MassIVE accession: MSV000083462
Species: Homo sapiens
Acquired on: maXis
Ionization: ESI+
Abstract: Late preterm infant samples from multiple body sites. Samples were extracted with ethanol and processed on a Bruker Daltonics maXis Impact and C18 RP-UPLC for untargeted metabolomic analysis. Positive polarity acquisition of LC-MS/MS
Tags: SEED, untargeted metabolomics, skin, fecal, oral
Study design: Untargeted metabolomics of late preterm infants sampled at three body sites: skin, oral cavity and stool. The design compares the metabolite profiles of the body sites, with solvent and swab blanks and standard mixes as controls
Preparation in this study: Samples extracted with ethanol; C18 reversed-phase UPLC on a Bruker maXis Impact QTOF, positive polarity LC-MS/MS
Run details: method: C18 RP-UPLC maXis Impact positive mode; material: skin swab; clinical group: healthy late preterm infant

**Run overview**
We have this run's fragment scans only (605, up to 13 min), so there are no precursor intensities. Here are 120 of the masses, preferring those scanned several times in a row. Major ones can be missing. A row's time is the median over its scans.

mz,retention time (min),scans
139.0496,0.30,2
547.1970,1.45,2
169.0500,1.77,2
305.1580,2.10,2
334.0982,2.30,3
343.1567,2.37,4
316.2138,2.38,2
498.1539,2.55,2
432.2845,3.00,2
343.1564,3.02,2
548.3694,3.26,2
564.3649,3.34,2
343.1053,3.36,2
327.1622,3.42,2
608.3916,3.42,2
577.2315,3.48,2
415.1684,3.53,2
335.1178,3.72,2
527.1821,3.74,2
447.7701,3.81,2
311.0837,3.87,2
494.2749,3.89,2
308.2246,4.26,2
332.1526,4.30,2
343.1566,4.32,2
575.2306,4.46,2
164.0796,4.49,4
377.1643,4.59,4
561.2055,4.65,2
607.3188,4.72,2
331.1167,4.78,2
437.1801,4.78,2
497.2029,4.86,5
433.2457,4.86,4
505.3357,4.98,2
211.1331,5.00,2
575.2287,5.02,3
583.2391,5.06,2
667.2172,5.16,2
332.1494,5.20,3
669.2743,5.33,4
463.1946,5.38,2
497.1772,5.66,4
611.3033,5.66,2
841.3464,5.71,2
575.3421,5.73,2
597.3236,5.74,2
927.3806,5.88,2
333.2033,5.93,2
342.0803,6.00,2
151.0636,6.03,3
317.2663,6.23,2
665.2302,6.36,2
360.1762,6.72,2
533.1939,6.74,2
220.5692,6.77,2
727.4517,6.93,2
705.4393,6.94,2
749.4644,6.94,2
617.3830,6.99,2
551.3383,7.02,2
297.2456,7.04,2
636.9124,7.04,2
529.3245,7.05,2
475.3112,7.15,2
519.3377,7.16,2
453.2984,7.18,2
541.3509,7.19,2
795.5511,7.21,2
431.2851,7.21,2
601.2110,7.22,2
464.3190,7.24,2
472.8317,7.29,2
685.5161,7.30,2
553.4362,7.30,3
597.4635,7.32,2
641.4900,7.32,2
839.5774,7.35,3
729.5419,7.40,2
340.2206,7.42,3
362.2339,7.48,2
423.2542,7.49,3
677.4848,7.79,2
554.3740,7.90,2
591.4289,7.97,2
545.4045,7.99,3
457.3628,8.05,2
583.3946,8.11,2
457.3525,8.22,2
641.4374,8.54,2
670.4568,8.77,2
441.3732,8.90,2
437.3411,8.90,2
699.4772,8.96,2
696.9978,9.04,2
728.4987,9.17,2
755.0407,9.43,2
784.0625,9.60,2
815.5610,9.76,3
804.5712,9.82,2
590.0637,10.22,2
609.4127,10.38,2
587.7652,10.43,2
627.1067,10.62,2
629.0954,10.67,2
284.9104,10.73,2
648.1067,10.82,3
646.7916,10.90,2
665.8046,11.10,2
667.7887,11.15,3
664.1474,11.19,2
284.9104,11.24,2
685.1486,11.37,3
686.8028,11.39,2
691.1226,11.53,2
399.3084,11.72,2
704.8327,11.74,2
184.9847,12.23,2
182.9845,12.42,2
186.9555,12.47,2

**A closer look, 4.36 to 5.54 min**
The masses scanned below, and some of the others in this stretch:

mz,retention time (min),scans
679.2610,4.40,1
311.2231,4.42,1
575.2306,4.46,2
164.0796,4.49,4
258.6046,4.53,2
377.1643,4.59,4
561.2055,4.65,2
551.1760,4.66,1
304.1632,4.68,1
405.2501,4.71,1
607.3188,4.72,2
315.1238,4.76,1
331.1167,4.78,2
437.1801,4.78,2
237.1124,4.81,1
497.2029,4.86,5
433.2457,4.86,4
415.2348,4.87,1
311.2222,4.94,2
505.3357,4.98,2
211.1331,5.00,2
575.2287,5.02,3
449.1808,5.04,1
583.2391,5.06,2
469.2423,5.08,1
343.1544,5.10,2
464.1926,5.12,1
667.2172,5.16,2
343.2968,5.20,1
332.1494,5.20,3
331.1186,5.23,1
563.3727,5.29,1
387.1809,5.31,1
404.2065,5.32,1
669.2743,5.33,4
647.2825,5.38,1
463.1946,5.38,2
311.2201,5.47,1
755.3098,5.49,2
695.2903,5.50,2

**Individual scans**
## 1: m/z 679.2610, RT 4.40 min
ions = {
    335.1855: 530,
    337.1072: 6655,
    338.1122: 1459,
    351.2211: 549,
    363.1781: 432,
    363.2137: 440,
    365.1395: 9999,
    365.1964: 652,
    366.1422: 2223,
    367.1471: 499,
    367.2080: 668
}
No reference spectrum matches. Formula candidates: C33H43O15+ 0.48.

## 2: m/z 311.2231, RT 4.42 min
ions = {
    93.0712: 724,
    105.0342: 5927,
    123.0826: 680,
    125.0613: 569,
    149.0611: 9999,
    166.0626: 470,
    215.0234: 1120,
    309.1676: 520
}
Ion formula C18H31O4+; adduct and structure open. A better scan would help confirm this. (p = 0.93).
Assigned peaks:
  93.0712 C7H9+
  105.0342 C7H5O+
  125.0613 C7H9O2+ loss of C11H22O2
  149.0611 C9H9O2+

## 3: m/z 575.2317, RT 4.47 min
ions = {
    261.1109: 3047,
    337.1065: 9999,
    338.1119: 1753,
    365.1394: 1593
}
Best ion formula, uncertain: C31H36NaO9+. (p = 0.60)

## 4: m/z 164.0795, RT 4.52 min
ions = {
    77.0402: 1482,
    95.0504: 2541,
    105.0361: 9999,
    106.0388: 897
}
Ion formula C10H11O2+; adduct and structure open. The selected precursor is its M+1 isotope peak.

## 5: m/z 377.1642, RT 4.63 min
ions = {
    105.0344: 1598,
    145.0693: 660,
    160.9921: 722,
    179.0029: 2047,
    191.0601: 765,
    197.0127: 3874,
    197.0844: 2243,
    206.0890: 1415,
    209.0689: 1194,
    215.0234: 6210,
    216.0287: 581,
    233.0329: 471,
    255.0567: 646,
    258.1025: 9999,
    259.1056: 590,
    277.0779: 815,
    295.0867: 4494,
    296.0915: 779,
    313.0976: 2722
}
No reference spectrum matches. Formula candidates: C18H25N4O3S+ 0.16.

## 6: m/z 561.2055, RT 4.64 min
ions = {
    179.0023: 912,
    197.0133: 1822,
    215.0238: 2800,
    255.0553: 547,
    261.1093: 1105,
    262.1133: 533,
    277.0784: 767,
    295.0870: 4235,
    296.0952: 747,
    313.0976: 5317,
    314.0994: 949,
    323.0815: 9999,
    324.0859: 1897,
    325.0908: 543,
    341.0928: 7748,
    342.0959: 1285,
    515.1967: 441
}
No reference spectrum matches. Formula candidates: C27H33N2O11+ 0.25.

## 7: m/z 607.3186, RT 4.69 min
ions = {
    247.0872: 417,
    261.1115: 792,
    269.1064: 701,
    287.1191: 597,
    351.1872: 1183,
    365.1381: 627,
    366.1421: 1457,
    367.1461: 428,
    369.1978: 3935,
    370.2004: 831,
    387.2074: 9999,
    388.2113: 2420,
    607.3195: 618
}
Best ion formula, uncertain: C33H43N4O7+. A better scan would help confirm this. (p = 0.50).
Assigned peaks:
  247.0872 C16H11N2O+
  287.1191 C19H15N2O+
  369.1978 C25H25N2O+
  607.3195 C33H43N4O7+ precursor

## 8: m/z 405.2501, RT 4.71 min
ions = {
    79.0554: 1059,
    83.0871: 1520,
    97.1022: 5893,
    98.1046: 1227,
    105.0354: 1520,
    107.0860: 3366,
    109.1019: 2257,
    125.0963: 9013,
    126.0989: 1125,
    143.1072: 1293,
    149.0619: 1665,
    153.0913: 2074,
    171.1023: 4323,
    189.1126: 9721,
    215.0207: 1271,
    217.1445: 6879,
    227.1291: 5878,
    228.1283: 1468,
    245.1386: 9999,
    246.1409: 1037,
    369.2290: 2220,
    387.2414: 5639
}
Best ion formula, uncertain: C20H37O8+.
Assigned peaks:
  79.0554 C6H7+
  83.0871 C6H11+
  97.1022 C7H13+
  105.0354 C7H5O+
  107.0860 C8H11+
  109.1019 C8H13+
  125.0963 C8H13O+
  143.1072 C8H15O2+
  149.0619 C9H9O2+
  153.0913 C9H13O2+
  171.1023 C9H15O3+
  189.1126 C9H17O4+
  217.1445 C11H21O4+ loss of C9H16O4
  227.1291 C12H19O4+ loss of C8H18O4
  245.1386 C12H21O5+ loss of C8H16O3
  369.2290 C20H33O6+ loss of 2 H2O
  387.2414 C20H35O7+ loss of H2O

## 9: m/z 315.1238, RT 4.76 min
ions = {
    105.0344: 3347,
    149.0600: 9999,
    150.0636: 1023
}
Tentatively Diethylene glycol dibenzoate, O=C(OCCOCCOC(=O)c1ccccc1)c1ccccc1 (C18H18O5, [M+H]+). (p = 0.56).
Candidates for C18H18O5 [M+H]+, with the chance of each:
  0.56 Diethylene glycol dibenzoate, O=C(OCCOCCOC(=O)c1ccccc1)c1ccccc1
  0.44 other
Assigned peaks:
  105.0344 C7H5O+
  149.0600 C9H9O2+ loss of C9H10O3

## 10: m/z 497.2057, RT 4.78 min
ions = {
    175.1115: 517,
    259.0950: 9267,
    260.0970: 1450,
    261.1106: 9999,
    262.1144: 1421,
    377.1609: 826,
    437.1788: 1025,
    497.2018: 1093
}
C22H34NaO11+; most likely C22H34O11 as [M+Na]+. No structure assigned. A better scan would help confirm this. (p = 0.83).
Assigned peaks:
  437.1788 C20H30NaO9+ loss of C2H4O2
  497.2018 C22H34NaO11+ precursor

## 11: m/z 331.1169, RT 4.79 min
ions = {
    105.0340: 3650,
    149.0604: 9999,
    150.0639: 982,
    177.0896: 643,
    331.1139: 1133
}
C16H20NaO6+; most likely C16H20O6 as [M+Na]+. No structure assigned. (p = 0.83).
Candidates for C16H20O6 [M+Na]+, with the chance of each:
  0.09 2-[2-(2-prop-2-enoyloxyethoxy)ethoxy]ethyl benzoate, C=CC(=O)OCCOCCOCCOC(=O)c1ccccc1
  0.08 CCOC(=O)CC1(C2(c3ccccc3)OCCO2)OCCO1
  0.83 other
Assigned peaks:
  105.0340 C7H5O+
  149.0604 C9H9O2+ loss of C7H11NaO4
  331.1139 C16H20NaO6+ precursor

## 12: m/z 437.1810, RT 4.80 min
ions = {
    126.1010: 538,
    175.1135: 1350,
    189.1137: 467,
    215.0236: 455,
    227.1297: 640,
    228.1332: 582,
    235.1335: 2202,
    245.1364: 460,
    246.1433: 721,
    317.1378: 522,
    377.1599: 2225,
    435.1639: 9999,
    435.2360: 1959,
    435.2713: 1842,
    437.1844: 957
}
C20H30NaO9+; most likely C20H30O9 as [M+Na]+. No structure assigned.

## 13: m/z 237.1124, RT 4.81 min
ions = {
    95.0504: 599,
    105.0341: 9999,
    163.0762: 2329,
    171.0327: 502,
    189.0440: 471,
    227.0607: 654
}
C13H17O4+; most likely C13H16O4 as [M+H]+. No structure assigned. (p = 0.89).
Assigned peaks:
  95.0504 C6H7O+ loss of C7H10O3
  105.0341 C7H5O+ loss of C6H12O3
  163.0762 C10H11O2+ loss of C3H6O2

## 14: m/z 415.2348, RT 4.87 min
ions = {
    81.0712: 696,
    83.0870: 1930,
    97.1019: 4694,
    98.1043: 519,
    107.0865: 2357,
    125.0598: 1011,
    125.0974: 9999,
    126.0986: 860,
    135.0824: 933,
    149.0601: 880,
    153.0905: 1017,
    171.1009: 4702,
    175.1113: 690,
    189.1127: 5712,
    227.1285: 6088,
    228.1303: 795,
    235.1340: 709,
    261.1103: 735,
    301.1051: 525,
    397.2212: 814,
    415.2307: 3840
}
Best ion formula, uncertain: C21H35O8+. (p = 0.67).
Assigned peaks:
  81.0712 C6H9+
  83.0870 C6H11+
  97.1019 C7H13+
  107.0865 C8H11+
  125.0598 C7H9O2+
  125.0974 C8H13O+
  135.0824 C9H11O+
  149.0601 C9H9O2+
  153.0905 C9H13O2+
  171.1009 C9H15O3+
  175.1113 C12H15O+
  189.1127 C9H17O4+
  227.1285 C12H19O4+ loss of C9H16O4
  235.1340 C14H19O3+ loss of C7H16O5
  397.2212 C21H33O7+ loss of H2O
  415.2307 C21H35O8+ precursor

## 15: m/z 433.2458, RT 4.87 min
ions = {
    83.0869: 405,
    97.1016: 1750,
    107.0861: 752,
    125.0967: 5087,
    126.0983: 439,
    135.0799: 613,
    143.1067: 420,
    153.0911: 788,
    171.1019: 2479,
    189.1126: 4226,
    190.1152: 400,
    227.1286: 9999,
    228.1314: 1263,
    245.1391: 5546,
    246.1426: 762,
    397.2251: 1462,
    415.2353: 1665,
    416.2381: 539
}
Reads as magnesium adduct ion (MgC18H39N3O5S+). (p = 0.54)

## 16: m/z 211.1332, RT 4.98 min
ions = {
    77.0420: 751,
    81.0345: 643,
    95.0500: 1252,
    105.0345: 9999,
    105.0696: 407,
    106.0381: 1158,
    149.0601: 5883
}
C12H19O3+; most likely C12H18O3 as [M+H]+. No structure assigned. (p = 0.85).
Assigned peaks:
  81.0345 C5H5O+ loss of C7H14O2
  95.0500 C6H7O+ loss of C6H12O2
  105.0345 C7H5O+
  105.0696 C8H9+ loss of C4H10O3
  149.0601 C9H9O2+

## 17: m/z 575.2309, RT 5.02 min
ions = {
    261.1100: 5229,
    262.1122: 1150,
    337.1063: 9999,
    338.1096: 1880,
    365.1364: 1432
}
C31H36NaO9+; most likely C31H36O9 as [M+Na]+. No structure assigned. A better scan would help confirm this. (p = 0.71)

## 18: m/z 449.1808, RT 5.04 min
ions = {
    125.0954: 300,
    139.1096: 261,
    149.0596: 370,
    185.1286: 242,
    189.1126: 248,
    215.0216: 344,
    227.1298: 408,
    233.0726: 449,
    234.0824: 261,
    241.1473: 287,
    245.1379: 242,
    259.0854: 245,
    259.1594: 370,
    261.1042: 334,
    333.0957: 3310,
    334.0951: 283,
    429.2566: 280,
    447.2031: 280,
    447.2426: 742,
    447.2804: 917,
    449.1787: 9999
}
Best ion formula, uncertain: C21H30NaO9+. A better scan would help confirm this. (p = 0.88).
Assigned peaks:
  139.1096 C7H16NaO+
  149.0596 C9H9O2+
  189.1126 C9H17O4+
  215.0216 C8H7O7+
  227.1298 C12H19O4+
  333.0957 C15H18NaO7+ loss of C6H12O2
  449.1787 C21H30NaO9+ precursor

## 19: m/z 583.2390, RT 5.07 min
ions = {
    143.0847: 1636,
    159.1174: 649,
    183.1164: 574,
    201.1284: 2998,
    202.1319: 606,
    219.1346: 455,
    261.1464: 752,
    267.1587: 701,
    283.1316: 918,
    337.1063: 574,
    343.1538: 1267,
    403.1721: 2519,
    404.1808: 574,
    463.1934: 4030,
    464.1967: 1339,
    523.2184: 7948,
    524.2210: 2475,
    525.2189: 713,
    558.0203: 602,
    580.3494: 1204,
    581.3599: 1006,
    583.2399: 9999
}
Best ion formula, uncertain: C26H40NaO13+. (p = 0.58).
Assigned peaks:
  159.1174 C12H15+
  201.1284 C14H17O+
  219.1346 C12H20NaO2+
  343.1538 C18H24NaO5+
  403.1721 C20H28NaO7+ loss of C6H12O6
  583.2399 C26H40NaO13+ precursor

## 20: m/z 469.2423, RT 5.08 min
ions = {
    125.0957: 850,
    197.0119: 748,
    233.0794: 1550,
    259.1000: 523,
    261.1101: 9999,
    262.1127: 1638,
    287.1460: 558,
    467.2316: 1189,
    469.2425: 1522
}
Best ion formula, uncertain: C22H38NaO9+.
Assigned peaks:
  259.1000 C8H19O9+
  261.1101 C13H18NaO4+
  287.1460 C12H24NaO6+ loss of C10H14O3
  469.2425 C22H38NaO9+ precursor

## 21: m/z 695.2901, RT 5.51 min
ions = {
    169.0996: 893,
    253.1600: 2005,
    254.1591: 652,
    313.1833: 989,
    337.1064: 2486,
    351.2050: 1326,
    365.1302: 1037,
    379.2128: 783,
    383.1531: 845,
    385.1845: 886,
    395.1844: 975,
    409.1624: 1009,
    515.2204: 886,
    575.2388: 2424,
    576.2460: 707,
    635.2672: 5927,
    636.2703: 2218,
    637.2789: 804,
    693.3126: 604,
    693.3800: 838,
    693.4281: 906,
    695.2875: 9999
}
Best ion formula, uncertain: C32H48NaO15+. (p = 0.58).
Assigned peaks:
  253.1600 C18H21O+
  395.1844 C22H28NaO5+
  409.1624 C22H26NaO6+
  515.2204 C26H36NaO9+ loss of C6H12O6
  635.2672 C30H44NaO13+ loss of C2H4O2
  637.2789 C30H46NaO13+ loss of C2H2O2
  695.2875 C32H48NaO15+ precursor

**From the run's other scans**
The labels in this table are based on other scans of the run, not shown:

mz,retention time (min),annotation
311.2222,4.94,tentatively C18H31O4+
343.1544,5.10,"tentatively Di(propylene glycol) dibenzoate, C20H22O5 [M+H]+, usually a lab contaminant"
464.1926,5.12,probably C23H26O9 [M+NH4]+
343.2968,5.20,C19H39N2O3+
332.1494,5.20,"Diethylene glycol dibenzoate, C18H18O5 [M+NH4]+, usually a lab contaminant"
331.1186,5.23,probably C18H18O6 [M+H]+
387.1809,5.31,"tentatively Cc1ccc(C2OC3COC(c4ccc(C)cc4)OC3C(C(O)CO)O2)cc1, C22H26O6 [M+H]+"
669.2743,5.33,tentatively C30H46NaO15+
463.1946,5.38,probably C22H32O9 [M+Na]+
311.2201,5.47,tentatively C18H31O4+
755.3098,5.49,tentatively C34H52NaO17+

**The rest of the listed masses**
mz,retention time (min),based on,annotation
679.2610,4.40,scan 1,unlabelled
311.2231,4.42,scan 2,probably C18H31O4+
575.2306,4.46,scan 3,tentatively C31H36NaO9+
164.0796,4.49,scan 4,perhaps an isotope peak of C10H11O2+
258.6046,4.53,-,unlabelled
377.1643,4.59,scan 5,unlabelled
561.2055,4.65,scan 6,unlabelled
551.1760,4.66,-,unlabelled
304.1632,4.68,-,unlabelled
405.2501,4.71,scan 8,tentatively C20H37O8+
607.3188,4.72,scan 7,tentatively C33H43N4O7+
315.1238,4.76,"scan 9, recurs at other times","tentatively Diethylene glycol dibenzoate, C18H18O5 [M+H]+, usually a lab contaminant (perhaps background, or a peak's tail)"
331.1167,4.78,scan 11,probably C16H20O6 [M+Na]+
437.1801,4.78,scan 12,probably C20H30O9 [M+Na]+
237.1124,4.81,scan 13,probably C13H16O4 [M+H]+
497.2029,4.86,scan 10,probably C22H34O11 [M+Na]+
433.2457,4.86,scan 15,probably a magnesium adduct ion
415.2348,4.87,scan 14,tentatively C21H35O8+
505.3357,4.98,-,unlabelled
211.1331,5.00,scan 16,probably C12H18O3 [M+H]+
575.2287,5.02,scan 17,probably C31H36O9 [M+Na]+
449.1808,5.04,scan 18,tentatively C21H30NaO9+
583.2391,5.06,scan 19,tentatively C26H40NaO13+
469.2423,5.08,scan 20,tentatively C22H38NaO9+
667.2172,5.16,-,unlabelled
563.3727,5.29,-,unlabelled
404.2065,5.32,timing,probably [M+NH4]+ of the molecule that gives 387.1809 (C22H26O6)
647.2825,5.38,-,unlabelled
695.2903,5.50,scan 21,tentatively C32H48NaO15+

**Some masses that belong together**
- At 5.31 min, 2 masses probably come from one molecule, tentatively Cc1ccc(C2OC3COC(c4ccc(C)cc4)OC3C(C(O)CO)O2)cc1 (C22H26O6): 387.1809 [M+H]+ and 404.2065 [M+NH4]+.